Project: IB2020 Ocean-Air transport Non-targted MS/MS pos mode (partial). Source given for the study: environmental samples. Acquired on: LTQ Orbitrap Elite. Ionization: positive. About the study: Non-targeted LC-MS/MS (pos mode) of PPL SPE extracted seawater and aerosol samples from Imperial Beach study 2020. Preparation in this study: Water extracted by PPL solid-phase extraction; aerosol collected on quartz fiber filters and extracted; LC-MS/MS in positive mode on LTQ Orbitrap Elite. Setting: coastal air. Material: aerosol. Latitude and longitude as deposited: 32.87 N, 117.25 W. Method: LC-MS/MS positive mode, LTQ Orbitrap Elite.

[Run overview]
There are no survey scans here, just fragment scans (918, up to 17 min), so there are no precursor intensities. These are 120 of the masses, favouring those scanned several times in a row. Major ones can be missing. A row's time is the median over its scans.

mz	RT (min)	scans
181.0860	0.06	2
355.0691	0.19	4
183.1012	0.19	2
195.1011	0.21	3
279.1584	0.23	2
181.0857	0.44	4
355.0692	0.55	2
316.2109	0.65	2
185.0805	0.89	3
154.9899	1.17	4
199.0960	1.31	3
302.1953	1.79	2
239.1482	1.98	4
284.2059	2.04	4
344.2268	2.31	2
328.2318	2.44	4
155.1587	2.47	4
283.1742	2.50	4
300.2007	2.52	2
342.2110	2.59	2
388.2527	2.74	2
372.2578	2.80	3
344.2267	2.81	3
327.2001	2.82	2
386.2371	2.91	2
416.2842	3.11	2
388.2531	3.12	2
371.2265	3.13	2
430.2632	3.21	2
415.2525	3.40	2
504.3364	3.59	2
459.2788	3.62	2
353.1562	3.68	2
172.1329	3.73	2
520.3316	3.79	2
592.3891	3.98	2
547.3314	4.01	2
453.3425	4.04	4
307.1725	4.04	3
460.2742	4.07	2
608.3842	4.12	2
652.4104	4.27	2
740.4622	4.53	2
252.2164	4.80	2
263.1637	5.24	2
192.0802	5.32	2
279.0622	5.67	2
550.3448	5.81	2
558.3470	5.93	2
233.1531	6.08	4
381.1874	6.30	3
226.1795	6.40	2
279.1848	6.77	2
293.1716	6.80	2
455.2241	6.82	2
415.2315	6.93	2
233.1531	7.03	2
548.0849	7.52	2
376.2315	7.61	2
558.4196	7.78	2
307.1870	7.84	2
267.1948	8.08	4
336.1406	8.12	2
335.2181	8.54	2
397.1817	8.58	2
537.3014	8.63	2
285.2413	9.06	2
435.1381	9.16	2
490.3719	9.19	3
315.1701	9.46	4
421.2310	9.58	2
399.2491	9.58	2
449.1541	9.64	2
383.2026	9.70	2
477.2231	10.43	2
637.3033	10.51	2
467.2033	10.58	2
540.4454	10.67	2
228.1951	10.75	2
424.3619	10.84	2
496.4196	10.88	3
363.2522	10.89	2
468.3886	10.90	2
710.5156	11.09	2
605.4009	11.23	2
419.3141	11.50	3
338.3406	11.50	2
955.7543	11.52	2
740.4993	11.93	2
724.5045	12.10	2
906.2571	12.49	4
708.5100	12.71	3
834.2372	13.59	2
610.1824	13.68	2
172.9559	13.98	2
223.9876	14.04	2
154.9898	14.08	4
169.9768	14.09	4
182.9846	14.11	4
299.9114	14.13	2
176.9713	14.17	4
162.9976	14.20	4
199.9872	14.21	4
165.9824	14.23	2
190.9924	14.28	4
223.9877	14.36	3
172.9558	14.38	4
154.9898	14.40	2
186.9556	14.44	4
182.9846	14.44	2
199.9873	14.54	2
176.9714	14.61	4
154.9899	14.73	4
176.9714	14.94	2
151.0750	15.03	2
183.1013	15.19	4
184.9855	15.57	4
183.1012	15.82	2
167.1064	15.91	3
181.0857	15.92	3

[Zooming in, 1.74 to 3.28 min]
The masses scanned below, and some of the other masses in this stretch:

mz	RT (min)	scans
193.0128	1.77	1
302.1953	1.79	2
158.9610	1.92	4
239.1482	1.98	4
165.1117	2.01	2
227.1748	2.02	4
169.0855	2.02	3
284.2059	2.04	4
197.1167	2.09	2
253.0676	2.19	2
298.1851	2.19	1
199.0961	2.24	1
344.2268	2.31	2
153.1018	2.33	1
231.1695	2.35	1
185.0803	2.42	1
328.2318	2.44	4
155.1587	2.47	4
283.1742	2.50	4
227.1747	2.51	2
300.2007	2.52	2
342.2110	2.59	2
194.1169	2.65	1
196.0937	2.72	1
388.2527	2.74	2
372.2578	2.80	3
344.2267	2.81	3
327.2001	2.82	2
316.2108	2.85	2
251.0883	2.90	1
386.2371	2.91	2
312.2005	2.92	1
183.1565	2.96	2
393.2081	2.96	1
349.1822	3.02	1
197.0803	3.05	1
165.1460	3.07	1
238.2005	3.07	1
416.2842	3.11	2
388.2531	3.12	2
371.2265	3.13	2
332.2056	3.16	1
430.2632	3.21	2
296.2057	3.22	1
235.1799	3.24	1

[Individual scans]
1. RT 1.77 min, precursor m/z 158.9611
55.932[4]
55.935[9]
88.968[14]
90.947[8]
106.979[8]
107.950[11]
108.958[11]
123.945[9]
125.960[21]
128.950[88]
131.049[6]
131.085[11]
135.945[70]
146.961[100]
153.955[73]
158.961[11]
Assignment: Likely inorganic or metal-containing ion. Confidence 0.80.

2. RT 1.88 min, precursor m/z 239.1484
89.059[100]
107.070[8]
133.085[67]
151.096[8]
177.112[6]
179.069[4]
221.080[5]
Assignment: Ion formula C10H23O6+; adduct and structure open. May be an in-source fragment. Confidence 1.00.
Peak assignments:
- m/z 89.059 C4H9O2+
- m/z 107.070 C4H11O3+
- m/z 133.085 C6H13O3+
- m/z 151.096 C6H15O4+ loss of C4H8O2
- m/z 177.112 C8H17O4+ loss of C2H6O2

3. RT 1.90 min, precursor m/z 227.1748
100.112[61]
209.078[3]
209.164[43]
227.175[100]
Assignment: C12H23N2O2+; most likely C12H22N2O2 as [M+H]+. No structure assigned. Confidence 0.82.
Peak assignments:
- m/z 100.112 C6H14N+
- m/z 209.164 C12H21N2O+ loss of H2O
- m/z 227.175 C12H23N2O2+ (precursor)
Possible structures for C12H22N2O2 [M+H]+ (probability):
- 1,8-diazacyclotetradecane-2,7-dione, O=C1CCCCC(=O)NCCCCCCN1, p=0.37
- other, p=0.63

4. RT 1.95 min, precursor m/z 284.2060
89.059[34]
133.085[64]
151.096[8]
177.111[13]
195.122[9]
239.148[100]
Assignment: [M+NH4]+ of C12H26O6; best candidate, uncertain: 3,6,9,12,15-Pentaoxaheptadecan-1-ol, CCOCCOCCOCCOCCOCCO. Confidence 0.54. Class: Organooxygen compounds.
Peak assignments:
- m/z 89.059 C4H9O2+
- m/z 133.085 C6H13O3+
- m/z 151.096 C6H15O4+
- m/z 195.122 C8H19O5+ loss of C4H11NO
- m/z 239.148 C10H23O6+ loss of C2H7N
Possible structures for C12H26O6 [M+NH4]+ (probability):
- 3,6,9,12,15-Pentaoxaheptadecan-1-ol, CCOCCOCCOCCOCCOCCO, p=0.54
- other, p=0.46

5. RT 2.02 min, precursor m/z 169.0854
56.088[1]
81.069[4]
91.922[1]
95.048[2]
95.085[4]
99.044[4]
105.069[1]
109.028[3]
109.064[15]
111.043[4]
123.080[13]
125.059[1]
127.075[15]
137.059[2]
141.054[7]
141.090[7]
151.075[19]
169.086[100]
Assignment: C9H13O3+; most likely C9H12O3 as [M+H]+. No structure assigned. Confidence 0.83.
Peak assignments:
- m/z 81.069 C6H9+ loss of C3H4O3
- m/z 95.048 C6H7O+ loss of C3H6O2
- m/z 95.085 C7H11+ loss of C2H2O3
- m/z 99.044 C5H7O2+ loss of C4H6O
- m/z 105.069 C8H9+ loss of CH2O2 + H2O
- m/z 109.028 C6H5O2+ loss of C3H8O
- m/z 109.064 C7H9O+ loss of C2H4O2
- m/z 111.043 C6H7O2+ loss of C3H6O
- m/z 123.080 C8H11O+ loss of CH2O2
- m/z 125.059 C7H9O2+ loss of C2H4O
- m/z 127.075 C7H11O2+ loss of C2H2O
- m/z 137.059 C8H9O2+ loss of CH4O
- m/z 141.054 C7H9O3+ loss of C2H4
- m/z 141.090 C8H13O2+ loss of CO
- m/z 151.075 C9H11O2+ loss of H2O
- m/z 169.086 C9H13O3+ (precursor)
Possible structures for C9H12O3 [M+H]+ (probability):
- 3-methyl-2-(3-oxobutyl)-2H-furan-5-one, CC(=O)CCC1OC(=O)C=C1C, p=0.11
- 3,5-dimethyl-5-(2-oxopropyl)furan-2-one, CC(=O)CC1(C)C=C(C)C(=O)O1, p=0.04
- 8-oxaspiro[4.5]decane-7,9-dione, O=C1CC2(CCCC2)CC(=O)O1, p=0.03
- other, p=0.82

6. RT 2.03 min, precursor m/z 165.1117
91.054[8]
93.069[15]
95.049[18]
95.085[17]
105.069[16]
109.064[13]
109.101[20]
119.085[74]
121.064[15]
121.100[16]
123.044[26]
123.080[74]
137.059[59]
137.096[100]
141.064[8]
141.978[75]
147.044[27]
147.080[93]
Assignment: Ion formula C7H17O4+; adduct and structure open. A better scan would help confirm this.

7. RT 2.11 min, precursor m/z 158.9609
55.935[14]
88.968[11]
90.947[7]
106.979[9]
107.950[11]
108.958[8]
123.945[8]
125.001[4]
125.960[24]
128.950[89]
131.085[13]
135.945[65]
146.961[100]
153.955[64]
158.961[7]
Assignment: Likely inorganic or metal-containing ion. Confidence 0.80.

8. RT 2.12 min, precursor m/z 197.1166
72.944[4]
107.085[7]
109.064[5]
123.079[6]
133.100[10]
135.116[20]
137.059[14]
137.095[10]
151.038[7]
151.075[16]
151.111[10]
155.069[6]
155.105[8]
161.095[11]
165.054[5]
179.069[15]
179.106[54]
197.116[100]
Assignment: Likely Loliolide, CC1(C)CC(O)CC2(C)OC(=O)C=C12 or a close isomer (C11H16O3, [M+H]+). Confidence 0.79.
Peak assignments:
- m/z 107.085 C8H11+ loss of C3H6O3
- m/z 109.064 C7H9O+ loss of C4H8O2
- m/z 123.079 C8H11O+ loss of C3H6O2
- m/z 133.100 C10H13+ loss of CH2O2 + H2O
- m/z 135.116 C10H15+ loss of CH2O3
- m/z 137.059 C8H9O2+ loss of C3H8O
- m/z 137.095 C9H13O+ loss of C2H4O2
- m/z 151.075 C9H11O2+ loss of C2H6O
- m/z 151.111 C10H15O+ loss of CH2O2
- m/z 155.069 C8H11O3+ loss of C3H6
- m/z 155.105 C9H15O2+ loss of C2H2O
- m/z 161.095 C11H13O+ loss of 2 H2O
- m/z 179.106 C11H15O2+ loss of H2O
- m/z 197.116 C11H17O3+ (precursor)
Possible structures for C11H16O3 [M+H]+ (probability):
- Loliolide, CC1(C)CC(O)CC2(C)OC(=O)C=C12, p=0.43
- other, p=0.57

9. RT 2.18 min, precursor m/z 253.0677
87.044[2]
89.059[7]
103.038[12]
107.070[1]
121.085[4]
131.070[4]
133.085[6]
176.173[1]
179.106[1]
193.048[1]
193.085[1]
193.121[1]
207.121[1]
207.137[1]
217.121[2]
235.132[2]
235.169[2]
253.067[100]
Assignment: C10H14NaO6+; most likely C10H14O6 as [M+Na]+. No structure assigned. Confidence 0.79.
Peak assignments:
- m/z 87.044 C4H7O2+
- m/z 89.059 C4H9O2+
- m/z 103.038 C4H7O3+
- m/z 107.070 C4H11O3+
- m/z 131.070 C6H11O3+
- m/z 133.085 C6H13O3+
- m/z 193.048 C10H9O4+
- m/z 253.067 C10H14NaO6+ (precursor)

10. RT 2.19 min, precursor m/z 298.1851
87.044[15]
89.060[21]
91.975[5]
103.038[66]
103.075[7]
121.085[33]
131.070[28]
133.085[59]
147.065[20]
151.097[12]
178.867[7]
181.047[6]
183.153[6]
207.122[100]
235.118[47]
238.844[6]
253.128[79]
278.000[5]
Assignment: C12H28NO7+; most likely C12H24O7 as [M+NH4]+. No structure assigned. Confidence 0.97.
Peak assignments:
- m/z 87.044 C4H7O2+
- m/z 89.060 C4H9O2+
- m/z 103.038 C4H7O3+
- m/z 103.075 C5H11O2+
- m/z 121.085 C5H13O3+
- m/z 131.070 C6H11O3+
- m/z 133.085 C6H13O3+
- m/z 147.065 C6H11O4+
- m/z 151.097 C6H15O4+
- m/z 207.122 C9H19O5+ loss of C3H9NO2
- m/z 235.118 C10H19O6+
- m/z 253.128 C10H21O7+ loss of C2H7N
Possible structures for C12H24O7 [M+NH4]+ (probability):
- CCOC(=O)COCCOCCOCCOCCO, p=0.48
- other, p=0.52

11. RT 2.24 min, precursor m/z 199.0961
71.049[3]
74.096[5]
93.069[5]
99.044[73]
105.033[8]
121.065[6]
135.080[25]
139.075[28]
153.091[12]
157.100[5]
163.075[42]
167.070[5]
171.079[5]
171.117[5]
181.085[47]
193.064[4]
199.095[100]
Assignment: C10H15O4+; most likely C10H14O4 as [M+H]+. No structure assigned. Confidence 0.85.
Peak assignments:
- m/z 71.049 C4H7O+
- m/z 93.069 C7H9+
- m/z 99.044 C5H7O2+
- m/z 105.033 C7H5O+
- m/z 121.065 C8H9O+ loss of C2H6O3
- m/z 135.080 C9H11O+ loss of CH2O2 + H2O
- m/z 139.075 C8H11O2+ loss of C2H4O2
- m/z 153.091 C9H13O2+ loss of CH2O2
- m/z 163.075 C10H11O2+ loss of 2 H2O
- m/z 167.070 C9H11O3+ loss of CH4O
- m/z 181.085 C10H13O3+ loss of H2O
- m/z 199.095 C10H15O4+ (precursor)
Possible structures for C10H14O4 [M+H]+ (probability):
- 1-(2-methyl-5-oxooxolan-2-yl)pentane-1,4-dione, CC(=O)CCC(=O)C1(C)CCC(=O)O1, p=0.20
- other, p=0.80

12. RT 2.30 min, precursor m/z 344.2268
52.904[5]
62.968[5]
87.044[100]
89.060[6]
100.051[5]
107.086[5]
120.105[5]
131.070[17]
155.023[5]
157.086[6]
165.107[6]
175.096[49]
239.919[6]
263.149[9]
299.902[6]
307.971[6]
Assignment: [M+NH4]+ of C14H30O8; best candidate, uncertain: heptaethylene glycol, OCCOCCOCCOCCOCCOCCOCCO. Confidence 0.65.
Peak assignments:
- m/z 87.044 C4H7O2+
- m/z 89.060 C4H9O2+
- m/z 131.070 C6H11O3+
- m/z 157.086 C8H13O3+
- m/z 175.096 C8H15O4+
- m/z 263.149 C12H23O6+
Possible structures for C14H30O8 [M+NH4]+ (probability):
- heptaethylene glycol, OCCOCCOCCOCCOCCOCCOCCO, p=0.65
- other, p=0.35

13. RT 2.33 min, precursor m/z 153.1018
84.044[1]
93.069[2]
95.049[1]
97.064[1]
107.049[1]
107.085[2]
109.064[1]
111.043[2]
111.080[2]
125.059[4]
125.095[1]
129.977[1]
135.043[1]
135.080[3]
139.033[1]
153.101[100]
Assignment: Ion formula C8H13N2O+; adduct and structure open.

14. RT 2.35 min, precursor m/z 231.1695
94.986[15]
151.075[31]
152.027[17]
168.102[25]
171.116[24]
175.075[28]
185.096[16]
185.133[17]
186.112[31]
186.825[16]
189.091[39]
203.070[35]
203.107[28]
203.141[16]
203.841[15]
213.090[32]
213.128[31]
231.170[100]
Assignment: Ion formula C11H23N2O3+; adduct and structure open. A better scan would help confirm this.

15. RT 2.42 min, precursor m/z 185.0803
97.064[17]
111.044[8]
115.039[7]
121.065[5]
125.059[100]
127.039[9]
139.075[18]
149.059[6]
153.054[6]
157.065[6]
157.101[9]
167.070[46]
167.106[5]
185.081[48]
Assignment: C9H13O4+; most likely C9H12O4 as [M+H]+. No structure assigned. Confidence 0.87.
Peak assignments:
- m/z 97.064 C6H9O+ loss of C3H4O3
- m/z 111.044 C6H7O2+ loss of C3H6O2
- m/z 115.039 C5H7O3+ loss of C4H6O
- m/z 121.065 C8H9O+ loss of CH2O2 + H2O
- m/z 125.059 C7H9O2+ loss of C2H4O2
- m/z 127.039 C6H7O3+ loss of C3H6O
- m/z 139.075 C8H11O2+ loss of CH2O2
- m/z 149.059 C9H9O2+ loss of 2 H2O
- m/z 153.054 C8H9O3+ loss of CH4O
- m/z 167.070 C9H11O3+ loss of H2O
- m/z 185.081 C9H13O4+ (precursor)

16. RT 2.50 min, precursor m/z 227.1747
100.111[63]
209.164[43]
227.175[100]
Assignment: Ion formula C12H23N2O2+; adduct and structure open. Confidence 1.00.
Peak assignments:
- m/z 100.111 C6H14N+
- m/z 209.164 C12H21N2O+ loss of H2O
- m/z 227.175 C12H23N2O2+ (precursor)

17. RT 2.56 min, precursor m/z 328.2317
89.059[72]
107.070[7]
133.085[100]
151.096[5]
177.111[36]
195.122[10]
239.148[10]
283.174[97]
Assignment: C14H34NO7+; most likely C14H30O7 as [M+NH4]+. No structure assigned. Confidence 0.90.
Peak assignments:
- m/z 89.059 C4H9O2+
- m/z 107.070 C4H11O3+
- m/z 133.085 C6H13O3+
- m/z 151.096 C6H15O4+
- m/z 177.111 C8H17O4+
- m/z 195.122 C8H19O5+
- m/z 239.148 C10H23O6+ loss of C4H11NO
- m/z 283.174 C12H27O7+ loss of C2H7N
Possible structures for C14H30O7 [M+NH4]+ (probability):
- CCOCCOCCOCCOCCOCCOCCO, p=0.61
- other, p=0.39

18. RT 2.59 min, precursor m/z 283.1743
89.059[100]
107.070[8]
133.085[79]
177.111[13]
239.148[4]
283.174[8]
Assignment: Level 2: Hexaethylene glycol | C12H26O7 | [M+H]+ | C(O)COCCOCCOCCOCCOCCO.
Peak assignments:
- m/z 89.059 C4H9O2+ (*CCOCCO)
- m/z 133.085 C6H13O3+ (*CCOCCOCCO)
- m/z 177.111 C8H17O4+ (*CCOCCOCCOCCO)
- m/z 239.148 C10H23O6+ loss of C2H4O
- m/z 283.174 C12H27O7+ (precursor)

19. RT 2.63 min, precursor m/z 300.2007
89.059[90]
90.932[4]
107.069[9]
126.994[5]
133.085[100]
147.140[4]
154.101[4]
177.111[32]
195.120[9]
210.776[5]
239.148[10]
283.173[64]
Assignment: Appears at about the same time as scan 18, and the two masses fit one molecule, C12H26O7, as [M+H]+ there and [M+NH4]+ here. Best structure, with high confidence: Hexaethylene glycol, OCCOCCOCCOCCOCCOCCO (C12H26O7, [M+NH4]+). Confidence 0.94.
Peak assignments:
- m/z 89.059 C4H9O2+ (*CCOCCO)
- m/z 107.069 C4H11O3+ (*OCCOCCO)
- m/z 133.085 C6H13O3+ (*CCOCCOCCO)
- m/z 239.148 C10H23O6+ (*OCCOCCOCCOCCOCCO)
- m/z 283.173 C12H27O7+ loss of NH3
Possible structures for C12H26O7 [M+NH4]+ (probability):
- Hexaethylene glycol, OCCOCCOCCOCCOCCOCCO, p=0.94
- other, p=0.06

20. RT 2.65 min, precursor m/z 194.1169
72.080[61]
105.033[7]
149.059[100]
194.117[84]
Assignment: C11H16NO2+; most likely C11H15NO2 as [M+H]+. No structure assigned. Confidence 0.95.
Peak assignments:
- m/z 72.080 C4H10N+
- m/z 105.033 C7H5O+ loss of C4H11NO
- m/z 149.059 C9H9O2+ loss of C2H7N
- m/z 194.117 C11H16NO2+ (precursor)
Possible structures for C11H15NO2 [M+H]+ (probability):
- 2-(Dimethylamino)ethyl benzoate, CN(C)CCOC(=O)c1ccccc1, p=0.37
- 4-[1-(dimethylamino)ethoxy]benzaldehyde, CC(Oc1ccc(C=O)cc1)N(C)C, p=0.06
- other, p=0.57

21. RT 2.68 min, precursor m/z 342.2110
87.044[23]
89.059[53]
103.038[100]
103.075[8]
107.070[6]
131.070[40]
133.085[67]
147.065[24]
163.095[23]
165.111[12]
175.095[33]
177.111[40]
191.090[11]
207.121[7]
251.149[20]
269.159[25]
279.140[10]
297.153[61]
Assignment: [M+NH4]+ of C14H28O8; a weak lead is CCOC(=O)COCCOCCOCCOCCOCCO or something close to it. Confidence 0.51.
Peak assignments:
- m/z 87.044 C4H7O2+
- m/z 89.059 C4H9O2+
- m/z 103.038 C4H7O3+
- m/z 103.075 C5H11O2+
- m/z 107.070 C4H11O3+
- m/z 131.070 C6H11O3+
- m/z 133.085 C6H13O3+
- m/z 147.065 C6H11O4+
- m/z 163.095 C7H15O4+
- m/z 165.111 C7H17O4+
- m/z 175.095 C8H15O4+
- m/z 177.111 C8H17O4+
- m/z 207.121 C9H19O5+
- m/z 251.149 C11H23O6+ loss of C3H9NO2
- m/z 269.159 C11H25O7+ loss of C3H7NO
- m/z 297.153 C12H25O8+ loss of C2H7N
Possible structures for C14H28O8 [M+NH4]+ (probability):
- CCOC(=O)COCCOCCOCCOCCOCCO, p=0.42
- other, p=0.58

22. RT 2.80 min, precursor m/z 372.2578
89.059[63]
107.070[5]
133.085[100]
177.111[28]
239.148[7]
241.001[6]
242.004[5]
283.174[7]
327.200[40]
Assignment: C16H38NO8+; most likely C16H34O8 as [M+NH4]+. No structure assigned. Confidence 0.95.
Peak assignments:
- m/z 89.059 C4H9O2+
- m/z 107.070 C4H11O3+
- m/z 133.085 C6H13O3+
- m/z 177.111 C8H17O4+
- m/z 239.148 C10H23O6+
- m/z 283.174 C12H27O7+ loss of C4H11NO
- m/z 327.200 C14H31O8+ loss of C2H7N
Possible structures for C16H34O8 [M+NH4]+ (probability):
- CCOCCOCCOCCOCCOCCOCCOCCO, p=0.20
- other, p=0.80

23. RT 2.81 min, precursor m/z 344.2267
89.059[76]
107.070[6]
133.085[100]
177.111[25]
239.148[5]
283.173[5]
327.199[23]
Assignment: Best structure, with high confidence: heptaethylene glycol, OCCOCCOCCOCCOCCOCCOCCO (C14H30O8, [M+NH4]+). Confidence 0.96.
Peak assignments:
- m/z 89.059 C4H9O2+ (*CCOCCO)
- m/z 107.070 C4H11O3+ (*OCCOCCO)
- m/z 133.085 C6H13O3+ (*CCOCCOCCO)
- m/z 177.111 C8H17O4+ (*CCOCCOCCOCCO)
- m/z 239.148 C10H23O6+ (*OCCOCCOCCOCCOCCO)
- m/z 283.173 C12H27O7+ (*OCCOCCOCCOCCOCCOCCO)
- m/z 327.199 C14H31O8+ loss of NH3
Possible structures for C14H30O8 [M+NH4]+ (probability):
- heptaethylene glycol, OCCOCCOCCOCCOCCOCCOCCO, p=0.96
- other, p=0.04

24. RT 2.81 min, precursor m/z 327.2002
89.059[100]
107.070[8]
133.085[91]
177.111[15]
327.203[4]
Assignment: Elutes with scan 23, and together they fit one molecule, C14H30O8, as [M+NH4]+ there and [M+H]+ here. So this ion is probably C14H31O8+.
Peak assignments:
- m/z 89.059 C4H9O2+
- m/z 107.070 C4H11O3+
- m/z 133.085 C6H13O3+
- m/z 177.111 C8H17O4+
- m/z 327.203 C14H31O8+ (precursor)

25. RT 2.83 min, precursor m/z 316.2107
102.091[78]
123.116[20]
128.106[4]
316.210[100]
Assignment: C16H30NO5+; most likely C16H29NO5 as [M+H]+. No structure assigned. Confidence 0.91.
Peak assignments:
- m/z 102.091 C5H12NO+
- m/z 123.116 C9H15+
- m/z 128.106 C7H14NO+
- m/z 316.210 C16H30NO5+ (precursor)
Possible structures for C16H29NO5 [M+H]+ (probability):
- COC(=O)CCC(=O)OCCN1C(C)(C)CC(O)CC1(C)C, p=0.09
- CC1(C)CC(OC(=O)CCCC(=O)O)CC(C)(C)N1CCO (in silico), p=0.03
- COC(=O)CCC(=O)OC1CC(C)(C)N(CCO)C(C)(C)C1 (in silico), p=0.03
- other, p=0.85

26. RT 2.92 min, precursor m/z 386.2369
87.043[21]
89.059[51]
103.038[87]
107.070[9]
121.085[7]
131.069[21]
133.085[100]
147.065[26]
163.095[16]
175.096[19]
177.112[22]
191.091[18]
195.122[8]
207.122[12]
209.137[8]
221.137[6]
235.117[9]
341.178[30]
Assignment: C16H36NO9+; most likely C16H32O9 as [M+NH4]+. No structure assigned. Confidence 0.96.
Peak assignments:
- m/z 87.043 C4H7O2+
- m/z 89.059 C4H9O2+
- m/z 103.038 C4H7O3+
- m/z 107.070 C4H11O3+
- m/z 121.085 C5H13O3+
- m/z 131.069 C6H11O3+
- m/z 133.085 C6H13O3+
- m/z 147.065 C6H11O4+
- m/z 163.095 C7H15O4+
- m/z 175.096 C8H15O4+
- m/z 177.112 C8H17O4+
- m/z 191.091 C8H15O5+
- m/z 195.122 C8H19O5+
- m/z 207.122 C9H19O5+
- m/z 209.137 C9H21O5+
- m/z 221.137 C10H21O5+
- m/z 341.178 C14H29O9+ loss of C2H7N
Possible structures for C16H32O9 [M+NH4]+ (probability):
- CCOC(=O)COCCOCCOCCOCCOCCOCCO, p=0.14
- other, p=0.86

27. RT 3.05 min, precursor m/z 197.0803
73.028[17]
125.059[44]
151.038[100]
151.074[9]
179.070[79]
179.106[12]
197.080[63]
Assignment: [M+H]+ of C10H12O4; best candidate, uncertain: beta-Hydroxypropiovanillone, COc1cc(C(=O)CCO)ccc1O. Confidence 0.57.
Peak assignments:
- m/z 73.028 C3H5O2+
- m/z 125.059 C7H9O2+ loss of C3H4O2
- m/z 151.038 C8H7O3+ loss of C2H6O
- m/z 151.074 C9H11O2+ loss of CH2O2
- m/z 179.070 C10H11O3+ loss of H2O
- m/z 197.080 C10H13O4+ (precursor)
Possible structures for C10H12O4 [M+H]+ (probability):
- beta-Hydroxypropiovanillone, COc1cc(C(=O)CCO)ccc1O, p=0.57
- 3-hydroxy-1-(3-hydroxy-4-methoxyphenyl)propan-1-one, COc1ccc(C(=O)CCO)cc1O, p=0.03
- other, p=0.40

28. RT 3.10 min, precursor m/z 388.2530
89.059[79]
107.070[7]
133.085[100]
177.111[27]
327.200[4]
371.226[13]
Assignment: Likely Octaethylene glycol, OCCOCCOCCOCCOCCOCCOCCOCCO (C16H34O9, [M+NH4]+). Confidence 0.89.
Peak assignments:
- m/z 89.059 C4H9O2+ (*CCOCCO)
- m/z 107.070 C4H11O3+ (*OCCOCCO)
- m/z 133.085 C6H13O3+ (*CCOCCOCCO)
- m/z 177.111 C8H17O4+ (*CCOCCOCCOCCO)
- m/z 327.200 C14H31O8+ (*OCCOCCOCCOCCOCCOCCOCCO)
- m/z 371.226 C16H35O9+ loss of NH3
Possible structures for C16H34O9 [M+NH4]+ (probability):
- Octaethylene glycol, OCCOCCOCCOCCOCCOCCOCCOCCO, p=0.89
- other, p=0.11

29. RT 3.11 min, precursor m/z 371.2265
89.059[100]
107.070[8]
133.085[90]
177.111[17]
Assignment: Elutes with scan 28, and together they fit one molecule, C16H34O9, as [M+NH4]+ there and [M+H]+ here. So this ion is probably C16H35O9+.
Peak assignments:
- m/z 89.059 C4H9O2+
- m/z 107.070 C4H11O3+
- m/z 133.085 C6H13O3+
- m/z 177.111 C8H17O4+

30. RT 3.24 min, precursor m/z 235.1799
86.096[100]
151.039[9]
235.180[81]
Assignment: C14H23N2O+; most likely C14H22N2O as [M+H]+. No structure assigned. Confidence 0.99.
Peak assignments:
- m/z 86.096 C5H12N+
- m/z 235.180 C14H23N2O+ (precursor)

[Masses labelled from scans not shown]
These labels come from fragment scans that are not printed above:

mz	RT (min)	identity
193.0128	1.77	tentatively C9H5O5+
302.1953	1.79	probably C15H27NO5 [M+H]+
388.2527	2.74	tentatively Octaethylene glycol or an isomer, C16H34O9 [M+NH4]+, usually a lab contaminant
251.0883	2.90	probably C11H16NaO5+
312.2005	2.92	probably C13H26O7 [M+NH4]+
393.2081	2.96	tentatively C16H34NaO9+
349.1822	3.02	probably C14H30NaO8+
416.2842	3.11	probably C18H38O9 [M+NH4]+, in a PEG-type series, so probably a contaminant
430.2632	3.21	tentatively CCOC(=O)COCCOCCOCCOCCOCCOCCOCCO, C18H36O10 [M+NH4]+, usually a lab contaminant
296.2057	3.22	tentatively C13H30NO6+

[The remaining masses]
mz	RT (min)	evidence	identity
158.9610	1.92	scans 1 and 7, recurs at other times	probably an inorganic or metal-containing ion (perhaps background, or a peak's tail)
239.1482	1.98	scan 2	C10H23O6+, in a PEG-type series, so probably a contaminant
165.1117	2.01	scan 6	probably C7H17O4+
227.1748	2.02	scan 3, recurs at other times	probably C12H22N2O2 [M+H]+ (perhaps background, or a peak's tail)
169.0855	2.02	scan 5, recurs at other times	probably C9H12O3 [M+H]+ (perhaps background, or a peak's tail)
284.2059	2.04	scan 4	tentatively 3,6,9,12,15-Pentaoxaheptadecan-1-ol, C12H26O6 [M+NH4]+, usually a lab contaminant
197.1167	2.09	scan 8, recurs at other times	likely Loliolide or an isomer, C11H16O3 [M+H]+ (perhaps background, or a peak's tail)
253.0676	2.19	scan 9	probably C10H14O6 [M+Na]+
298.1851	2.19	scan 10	probably C12H24O7 [M+NH4]+
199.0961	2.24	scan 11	probably C10H14O4 [M+H]+
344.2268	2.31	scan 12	tentatively heptaethylene glycol, C14H30O8 [M+NH4]+, usually a lab contaminant
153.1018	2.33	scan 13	probably C8H13N2O+
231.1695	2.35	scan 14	probably C11H23N2O3+
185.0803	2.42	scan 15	probably C9H12O4 [M+H]+
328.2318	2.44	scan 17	probably C14H30O7 [M+NH4]+, in a PEG-type series, so probably a contaminant
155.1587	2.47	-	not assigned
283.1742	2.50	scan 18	putatively Hexaethylene glycol, C12H26O7 [M+H]+, usually a lab contaminant
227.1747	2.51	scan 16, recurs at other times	C12H23N2O2+ (perhaps background, or a peak's tail)
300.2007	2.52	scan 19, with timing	probably [M+NH4]+ of the molecule that gives 283.1742 (putatively Hexaethylene glycol), usually a lab contaminant
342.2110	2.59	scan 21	tentatively CCOC(=O)COCCOCCOCCOCCOCCO or an isomer, C14H28O8 [M+NH4]+, usually a lab contaminant
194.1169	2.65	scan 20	probably C11H15NO2 [M+H]+
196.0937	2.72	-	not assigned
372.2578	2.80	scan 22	probably C16H34O8 [M+NH4]+, in a PEG-type series, so probably a contaminant
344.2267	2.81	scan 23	heptaethylene glycol, C14H30O8 [M+NH4]+, usually a lab contaminant
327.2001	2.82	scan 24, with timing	probably [M+H]+ of the molecule that gives 344.2267 (heptaethylene glycol), usually a lab contaminant
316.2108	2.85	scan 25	probably C16H29NO5 [M+H]+
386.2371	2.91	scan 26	probably C16H32O9 [M+NH4]+
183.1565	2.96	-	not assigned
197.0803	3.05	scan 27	tentatively beta-Hydroxypropiovanillone, C10H12O4 [M+H]+
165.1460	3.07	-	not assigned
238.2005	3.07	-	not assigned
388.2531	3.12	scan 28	likely Octaethylene glycol, C16H34O9 [M+NH4]+, usually a lab contaminant
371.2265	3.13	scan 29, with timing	probably [M+H]+ of the molecule that gives 388.2531 (likely Octaethylene glycol), usually a lab contaminant
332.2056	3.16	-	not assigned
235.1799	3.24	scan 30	probably C14H22N2O [M+H]+

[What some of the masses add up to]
- At 2.50 min, 2 masses probably come from one molecule, putatively Hexaethylene glycol (C12H26O7), usually a lab contaminant: 283.1742 [M+H]+ and 300.2007 [M+NH4]+.
- At 2.81 min, 2 masses probably come from one molecule, heptaethylene glycol (C14H30O8), usually a lab contaminant: 344.2267 [M+NH4]+ and 327.2001 [M+H]+.
- At 3.12 min, 2 masses probably come from one molecule, likely Octaethylene glycol (C16H34O9), usually a lab contaminant: 388.2531 [M+NH4]+ and 371.2265 [M+H]+.